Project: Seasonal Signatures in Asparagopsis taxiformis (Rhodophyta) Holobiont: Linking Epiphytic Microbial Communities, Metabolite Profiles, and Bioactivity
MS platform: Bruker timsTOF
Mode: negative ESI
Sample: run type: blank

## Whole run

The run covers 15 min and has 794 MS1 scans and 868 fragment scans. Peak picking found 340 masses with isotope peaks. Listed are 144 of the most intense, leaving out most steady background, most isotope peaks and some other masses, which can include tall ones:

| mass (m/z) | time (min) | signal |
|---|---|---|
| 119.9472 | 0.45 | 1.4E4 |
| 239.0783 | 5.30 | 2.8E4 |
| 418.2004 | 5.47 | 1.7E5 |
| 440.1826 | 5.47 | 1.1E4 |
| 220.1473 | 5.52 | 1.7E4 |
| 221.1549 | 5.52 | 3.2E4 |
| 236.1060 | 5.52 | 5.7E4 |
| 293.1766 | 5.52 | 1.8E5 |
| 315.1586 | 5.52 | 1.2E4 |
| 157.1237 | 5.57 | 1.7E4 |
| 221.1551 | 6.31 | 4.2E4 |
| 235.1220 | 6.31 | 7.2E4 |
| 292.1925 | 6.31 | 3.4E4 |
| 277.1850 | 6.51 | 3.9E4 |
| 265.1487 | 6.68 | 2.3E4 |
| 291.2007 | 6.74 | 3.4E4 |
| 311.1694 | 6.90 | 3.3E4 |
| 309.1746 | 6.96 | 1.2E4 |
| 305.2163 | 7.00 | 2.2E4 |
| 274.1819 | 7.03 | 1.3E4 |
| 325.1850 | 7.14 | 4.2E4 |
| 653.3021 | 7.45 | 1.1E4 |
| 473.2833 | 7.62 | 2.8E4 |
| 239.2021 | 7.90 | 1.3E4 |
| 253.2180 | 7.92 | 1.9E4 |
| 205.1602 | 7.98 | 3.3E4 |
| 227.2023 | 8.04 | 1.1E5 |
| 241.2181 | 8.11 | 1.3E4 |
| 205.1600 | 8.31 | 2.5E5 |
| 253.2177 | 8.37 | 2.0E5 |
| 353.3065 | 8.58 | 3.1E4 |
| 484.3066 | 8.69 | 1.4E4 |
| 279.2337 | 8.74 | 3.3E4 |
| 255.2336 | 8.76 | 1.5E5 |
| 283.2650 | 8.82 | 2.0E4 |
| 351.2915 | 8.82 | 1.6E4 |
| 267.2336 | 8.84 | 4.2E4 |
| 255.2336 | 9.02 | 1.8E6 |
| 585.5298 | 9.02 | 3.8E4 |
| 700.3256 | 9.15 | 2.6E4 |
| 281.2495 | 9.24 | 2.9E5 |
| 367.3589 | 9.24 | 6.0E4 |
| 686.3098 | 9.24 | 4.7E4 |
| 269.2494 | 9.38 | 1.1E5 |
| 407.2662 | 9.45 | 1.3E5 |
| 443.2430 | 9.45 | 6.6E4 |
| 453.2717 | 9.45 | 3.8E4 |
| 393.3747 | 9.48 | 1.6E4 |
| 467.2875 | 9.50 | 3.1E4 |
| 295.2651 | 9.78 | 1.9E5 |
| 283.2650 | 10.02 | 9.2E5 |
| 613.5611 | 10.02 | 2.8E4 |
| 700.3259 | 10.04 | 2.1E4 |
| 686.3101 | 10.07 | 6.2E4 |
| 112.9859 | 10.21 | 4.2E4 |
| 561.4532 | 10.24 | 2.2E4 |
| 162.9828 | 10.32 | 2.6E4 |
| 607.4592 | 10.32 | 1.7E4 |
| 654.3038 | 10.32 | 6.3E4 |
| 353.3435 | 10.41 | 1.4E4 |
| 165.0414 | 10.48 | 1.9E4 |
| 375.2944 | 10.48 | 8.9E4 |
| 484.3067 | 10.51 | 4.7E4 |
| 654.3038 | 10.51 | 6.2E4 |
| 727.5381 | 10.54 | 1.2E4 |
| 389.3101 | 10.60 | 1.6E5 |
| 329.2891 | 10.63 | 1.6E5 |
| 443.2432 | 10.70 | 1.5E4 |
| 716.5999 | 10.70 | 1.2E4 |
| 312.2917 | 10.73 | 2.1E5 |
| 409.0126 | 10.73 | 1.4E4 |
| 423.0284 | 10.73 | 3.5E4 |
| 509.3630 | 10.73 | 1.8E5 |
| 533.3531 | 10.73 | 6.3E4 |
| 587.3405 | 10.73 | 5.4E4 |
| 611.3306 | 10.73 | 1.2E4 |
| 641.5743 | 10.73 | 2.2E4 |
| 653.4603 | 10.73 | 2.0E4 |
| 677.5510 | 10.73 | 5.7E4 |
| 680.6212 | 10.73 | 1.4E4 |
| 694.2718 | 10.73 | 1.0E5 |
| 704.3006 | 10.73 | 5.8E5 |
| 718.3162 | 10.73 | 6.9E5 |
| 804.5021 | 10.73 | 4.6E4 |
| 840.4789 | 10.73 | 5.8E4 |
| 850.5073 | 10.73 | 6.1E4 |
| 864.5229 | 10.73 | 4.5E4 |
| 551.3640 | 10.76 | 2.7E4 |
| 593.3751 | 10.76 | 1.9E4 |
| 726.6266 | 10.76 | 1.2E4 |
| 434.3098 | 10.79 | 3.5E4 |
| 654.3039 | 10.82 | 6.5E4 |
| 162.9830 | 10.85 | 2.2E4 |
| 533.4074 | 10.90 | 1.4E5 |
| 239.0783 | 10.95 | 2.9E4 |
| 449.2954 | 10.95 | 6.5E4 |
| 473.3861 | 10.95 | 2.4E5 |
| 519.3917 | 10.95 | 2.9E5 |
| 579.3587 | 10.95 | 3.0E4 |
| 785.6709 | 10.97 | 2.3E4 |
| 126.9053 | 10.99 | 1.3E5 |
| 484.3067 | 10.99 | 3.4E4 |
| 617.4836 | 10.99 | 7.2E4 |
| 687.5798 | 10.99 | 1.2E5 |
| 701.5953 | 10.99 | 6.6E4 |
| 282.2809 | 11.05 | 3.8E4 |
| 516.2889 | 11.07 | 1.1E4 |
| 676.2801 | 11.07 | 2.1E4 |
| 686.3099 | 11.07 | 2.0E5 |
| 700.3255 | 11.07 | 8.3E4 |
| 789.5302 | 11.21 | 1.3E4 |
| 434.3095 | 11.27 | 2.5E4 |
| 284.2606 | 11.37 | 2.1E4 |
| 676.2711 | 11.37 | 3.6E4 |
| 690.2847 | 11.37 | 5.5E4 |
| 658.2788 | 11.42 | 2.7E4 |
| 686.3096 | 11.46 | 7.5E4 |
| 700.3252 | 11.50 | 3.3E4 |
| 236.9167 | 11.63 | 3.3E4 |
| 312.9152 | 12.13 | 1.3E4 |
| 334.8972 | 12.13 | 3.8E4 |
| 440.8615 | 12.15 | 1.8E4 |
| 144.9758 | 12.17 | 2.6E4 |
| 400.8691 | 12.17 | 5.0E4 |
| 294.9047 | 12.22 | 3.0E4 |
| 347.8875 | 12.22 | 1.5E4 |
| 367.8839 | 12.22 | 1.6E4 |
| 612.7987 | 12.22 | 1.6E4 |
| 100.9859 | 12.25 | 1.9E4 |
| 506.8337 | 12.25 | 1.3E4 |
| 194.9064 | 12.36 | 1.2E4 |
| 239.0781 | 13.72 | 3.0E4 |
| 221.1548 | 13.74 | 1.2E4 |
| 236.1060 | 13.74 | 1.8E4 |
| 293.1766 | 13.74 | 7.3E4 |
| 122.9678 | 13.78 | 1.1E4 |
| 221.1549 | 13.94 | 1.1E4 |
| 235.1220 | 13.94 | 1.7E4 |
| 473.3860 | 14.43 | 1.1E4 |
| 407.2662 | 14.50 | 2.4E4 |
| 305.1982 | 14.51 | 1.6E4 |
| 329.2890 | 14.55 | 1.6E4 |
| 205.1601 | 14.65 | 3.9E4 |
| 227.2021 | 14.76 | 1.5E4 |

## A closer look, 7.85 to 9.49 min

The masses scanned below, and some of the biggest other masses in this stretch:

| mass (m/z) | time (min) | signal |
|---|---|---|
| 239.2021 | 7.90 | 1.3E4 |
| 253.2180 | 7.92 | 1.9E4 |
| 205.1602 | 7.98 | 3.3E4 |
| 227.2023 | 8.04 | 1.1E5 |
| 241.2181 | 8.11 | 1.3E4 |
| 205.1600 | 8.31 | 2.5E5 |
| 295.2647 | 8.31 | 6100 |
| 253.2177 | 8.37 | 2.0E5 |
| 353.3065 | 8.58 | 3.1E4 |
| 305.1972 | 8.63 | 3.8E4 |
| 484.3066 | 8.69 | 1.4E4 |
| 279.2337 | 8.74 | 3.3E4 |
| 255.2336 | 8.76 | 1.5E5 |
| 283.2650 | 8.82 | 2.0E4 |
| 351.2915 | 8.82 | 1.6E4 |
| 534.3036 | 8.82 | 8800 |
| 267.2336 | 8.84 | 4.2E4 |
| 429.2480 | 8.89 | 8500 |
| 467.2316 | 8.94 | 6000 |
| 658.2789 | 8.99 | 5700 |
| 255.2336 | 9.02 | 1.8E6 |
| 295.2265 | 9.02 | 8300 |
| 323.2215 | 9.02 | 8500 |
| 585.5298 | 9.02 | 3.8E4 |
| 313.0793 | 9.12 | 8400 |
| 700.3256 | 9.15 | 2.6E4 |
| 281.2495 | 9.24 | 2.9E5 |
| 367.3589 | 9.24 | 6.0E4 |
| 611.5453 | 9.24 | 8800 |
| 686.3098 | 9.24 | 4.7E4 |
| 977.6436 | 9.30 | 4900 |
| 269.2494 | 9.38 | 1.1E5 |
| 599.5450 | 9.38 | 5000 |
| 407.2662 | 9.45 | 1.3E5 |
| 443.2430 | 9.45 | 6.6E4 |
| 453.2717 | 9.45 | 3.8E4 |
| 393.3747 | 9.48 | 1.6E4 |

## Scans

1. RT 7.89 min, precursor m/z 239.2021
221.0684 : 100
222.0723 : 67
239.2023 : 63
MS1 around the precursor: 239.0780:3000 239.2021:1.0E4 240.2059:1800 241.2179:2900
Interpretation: Composition C15H27O2-; not identified further. A better scan would help confirm this. Some main peaks are unassigned, so the spectrum may be mixed.

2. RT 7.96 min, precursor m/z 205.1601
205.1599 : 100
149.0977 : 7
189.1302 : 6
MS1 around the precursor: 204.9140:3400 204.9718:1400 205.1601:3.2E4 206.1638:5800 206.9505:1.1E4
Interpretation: C14H21O-; most likely C14H22O as [M-H]-. No structure assigned.
Structure candidates for C14H22O [M-H]-, most likely first: 2,4-di-tert-Butylphenol, CC(C)(C)c1ccc(O)c(C(C)(C)C)c1: 0.10; other: 0.90
Peaks: 149.0977 = C10H13O-; 205.1599 = precursor

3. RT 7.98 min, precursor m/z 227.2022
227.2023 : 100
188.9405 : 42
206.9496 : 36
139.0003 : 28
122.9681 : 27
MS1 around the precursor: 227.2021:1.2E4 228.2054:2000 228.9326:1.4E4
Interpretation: Best ion formula, uncertain: C14H27O2-. Some main peaks are unassigned, so the spectrum may be mixed.

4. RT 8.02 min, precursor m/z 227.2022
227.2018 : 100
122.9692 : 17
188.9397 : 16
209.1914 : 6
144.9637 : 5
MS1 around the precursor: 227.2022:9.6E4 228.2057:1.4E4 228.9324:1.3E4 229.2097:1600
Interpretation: Best ion formula, uncertain: C14H27O2-.

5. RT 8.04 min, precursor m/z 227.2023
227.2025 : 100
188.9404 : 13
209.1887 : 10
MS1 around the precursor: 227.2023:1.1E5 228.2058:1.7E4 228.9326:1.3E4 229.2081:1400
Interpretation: Composition C14H27O2-; not identified further. A better scan would help confirm this.

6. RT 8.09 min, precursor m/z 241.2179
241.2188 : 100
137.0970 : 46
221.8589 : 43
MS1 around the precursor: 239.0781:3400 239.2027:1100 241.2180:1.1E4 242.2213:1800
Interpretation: Composition C15H29O2-; not identified further. Possibly formed in the source.

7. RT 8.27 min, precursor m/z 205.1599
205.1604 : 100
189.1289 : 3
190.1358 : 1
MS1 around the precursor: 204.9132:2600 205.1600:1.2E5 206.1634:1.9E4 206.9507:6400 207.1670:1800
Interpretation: [M-H]- of C14H22O; best candidate, uncertain: 2,4-di-tert-Butylphenol, CC(C)(C)c1ccc(O)c(C(C)(C)C)c1.
Structure candidates for C14H22O [M-H]-, most likely first: 2,4-di-tert-Butylphenol, CC(C)(C)c1ccc(O)c(C(C)(C)C)c1: 0.54; 2,6-Di-tert-butylphenol, CC(C)(C)c1cccc(C(C)(C)C)c1O: 0.09; 2,5-Di-tert-butylphenol, CC(C)(C)c1ccc(C(C)(C)C)c(O)c1: 0.06; other: 0.31
Peaks: 189.1289 = C13H17O-; 190.1358 = C13H18O-•; 205.1604 = precursor

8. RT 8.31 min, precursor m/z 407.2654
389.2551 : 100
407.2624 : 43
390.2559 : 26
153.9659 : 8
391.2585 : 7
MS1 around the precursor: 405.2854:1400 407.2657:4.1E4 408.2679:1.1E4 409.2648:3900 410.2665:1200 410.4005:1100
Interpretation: Best ion formula, uncertain: C20H39O8-. A better scan would help confirm this.
Peaks: 389.2551 = C20H37O7-; 407.2624 = precursor

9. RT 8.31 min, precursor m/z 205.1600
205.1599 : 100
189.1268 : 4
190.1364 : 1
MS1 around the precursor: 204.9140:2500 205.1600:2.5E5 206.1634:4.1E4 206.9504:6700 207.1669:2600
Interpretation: Composition C14H21O-; not identified further. A better scan would help confirm this.

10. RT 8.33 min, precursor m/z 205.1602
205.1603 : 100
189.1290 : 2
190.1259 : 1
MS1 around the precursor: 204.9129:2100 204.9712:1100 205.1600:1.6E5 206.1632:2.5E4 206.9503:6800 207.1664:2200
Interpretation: C14H21O-; most likely C14H22O as [M-H]-. No structure assigned.
Structure candidates for C14H22O [M-H]-, most likely first: 2,4-di-tert-Butylphenol, CC(C)(C)c1ccc(O)c(C(C)(C)C)c1: 0.06; 2,5-Di-tert-butylphenol, CC(C)(C)c1ccc(C(C)(C)C)c(O)c1: 0.04; 2,6-Di-tert-butylphenol, CC(C)(C)c1cccc(C(C)(C)C)c1O: 0.04; other: 0.86
Peaks: 189.1290 = C13H17O-; 205.1603 = precursor

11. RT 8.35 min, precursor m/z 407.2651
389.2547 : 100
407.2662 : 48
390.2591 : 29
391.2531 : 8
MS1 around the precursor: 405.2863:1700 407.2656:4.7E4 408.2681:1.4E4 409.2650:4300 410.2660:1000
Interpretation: Best ion formula, uncertain: C20H39O8-. A better scan would help confirm this.
Peaks: 389.2547 = C20H37O7-; 407.2662 = precursor

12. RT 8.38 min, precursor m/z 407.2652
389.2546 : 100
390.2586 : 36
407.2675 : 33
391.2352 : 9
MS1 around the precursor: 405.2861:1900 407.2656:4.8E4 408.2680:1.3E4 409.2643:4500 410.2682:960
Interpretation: Best ion formula, uncertain: C20H39O8-. A better scan would help confirm this.
Peaks: 389.2546 = C20H37O7-; 391.2352 = C19H35O8-; 407.2675 = precursor

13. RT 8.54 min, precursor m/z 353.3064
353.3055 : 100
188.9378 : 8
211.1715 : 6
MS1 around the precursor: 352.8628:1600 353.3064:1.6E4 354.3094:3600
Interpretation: Composition C22H41O3-; not identified further. A better scan would help confirm this.

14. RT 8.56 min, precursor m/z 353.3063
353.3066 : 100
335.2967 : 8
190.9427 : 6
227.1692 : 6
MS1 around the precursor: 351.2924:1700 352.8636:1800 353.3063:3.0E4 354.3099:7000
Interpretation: C22H41O3-; most likely C22H42O3 as [M-H]-. No structure assigned.

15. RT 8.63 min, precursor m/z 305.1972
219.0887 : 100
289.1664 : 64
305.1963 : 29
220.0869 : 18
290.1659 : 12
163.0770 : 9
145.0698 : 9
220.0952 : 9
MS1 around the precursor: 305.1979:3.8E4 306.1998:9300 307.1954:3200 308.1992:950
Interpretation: Best ion formula, uncertain: C15H29O6-. A better scan would help confirm this.

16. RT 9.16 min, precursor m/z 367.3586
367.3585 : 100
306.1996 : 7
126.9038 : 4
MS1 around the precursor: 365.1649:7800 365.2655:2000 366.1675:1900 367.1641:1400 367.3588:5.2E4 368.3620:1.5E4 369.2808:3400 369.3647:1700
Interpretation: Best ion formula, uncertain: C24H47O2-.

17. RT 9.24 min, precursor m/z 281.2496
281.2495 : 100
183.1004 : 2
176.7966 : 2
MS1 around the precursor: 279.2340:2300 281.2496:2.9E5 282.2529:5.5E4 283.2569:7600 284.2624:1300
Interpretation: Best ion formula, uncertain: C18H33O2-. A better scan would help confirm this.

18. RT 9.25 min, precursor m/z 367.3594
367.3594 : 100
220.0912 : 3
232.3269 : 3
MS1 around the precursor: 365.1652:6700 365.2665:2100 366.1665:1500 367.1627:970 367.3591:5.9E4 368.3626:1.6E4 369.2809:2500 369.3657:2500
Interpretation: Best ion formula, uncertain: C24H47O2-. A better scan would help confirm this.

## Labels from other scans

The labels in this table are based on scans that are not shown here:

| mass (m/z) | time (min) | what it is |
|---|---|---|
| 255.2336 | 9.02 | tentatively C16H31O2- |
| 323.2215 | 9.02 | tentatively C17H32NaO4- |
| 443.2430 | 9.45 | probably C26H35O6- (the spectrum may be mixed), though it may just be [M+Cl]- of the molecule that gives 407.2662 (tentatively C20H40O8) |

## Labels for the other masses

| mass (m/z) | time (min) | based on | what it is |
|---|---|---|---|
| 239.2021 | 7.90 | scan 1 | probably C15H27O2- (the spectrum may be mixed) |
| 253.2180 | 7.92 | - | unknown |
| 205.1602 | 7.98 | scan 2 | probably C14H22O [M-H]- |
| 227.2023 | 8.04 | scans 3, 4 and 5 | tentatively C14H27O2- (the spectrum may be mixed) |
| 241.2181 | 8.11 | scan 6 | probably C15H29O2- |
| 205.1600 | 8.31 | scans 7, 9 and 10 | tentatively 2,4-di-tert-Butylphenol, C14H22O [M-H]-, usually a lab contaminant |
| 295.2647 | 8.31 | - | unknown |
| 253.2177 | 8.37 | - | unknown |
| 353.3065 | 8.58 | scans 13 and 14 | probably C22H42O3 [M-H]- |
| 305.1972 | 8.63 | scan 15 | tentatively C15H29O6- |
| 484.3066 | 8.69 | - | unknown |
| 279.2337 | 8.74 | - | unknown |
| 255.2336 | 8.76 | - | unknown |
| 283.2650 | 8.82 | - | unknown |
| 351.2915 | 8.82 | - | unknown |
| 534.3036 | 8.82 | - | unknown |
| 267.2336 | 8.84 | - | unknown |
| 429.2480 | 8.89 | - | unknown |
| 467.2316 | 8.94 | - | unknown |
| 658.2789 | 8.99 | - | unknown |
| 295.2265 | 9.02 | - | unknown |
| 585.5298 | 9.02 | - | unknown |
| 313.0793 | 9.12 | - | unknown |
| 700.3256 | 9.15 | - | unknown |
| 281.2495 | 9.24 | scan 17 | tentatively C18H33O2- |
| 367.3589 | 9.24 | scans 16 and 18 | tentatively C24H47O2- |
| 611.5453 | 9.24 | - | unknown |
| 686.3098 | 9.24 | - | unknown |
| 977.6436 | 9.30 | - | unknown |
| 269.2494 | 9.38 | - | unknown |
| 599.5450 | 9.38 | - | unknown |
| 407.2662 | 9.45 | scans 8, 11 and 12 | tentatively C20H39O8-, which with 453.2717 fits [M-H]- of C20H40O8 |
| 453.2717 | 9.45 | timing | probably [M+HCOO]- of the molecule that gives 407.2662 (tentatively C20H40O8) |
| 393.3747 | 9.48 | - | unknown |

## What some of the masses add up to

- At 9.45 min, 2 masses probably come from one molecule, C20H40O8: 407.2662 [M-H]- and 453.2717 [M+HCOO]-.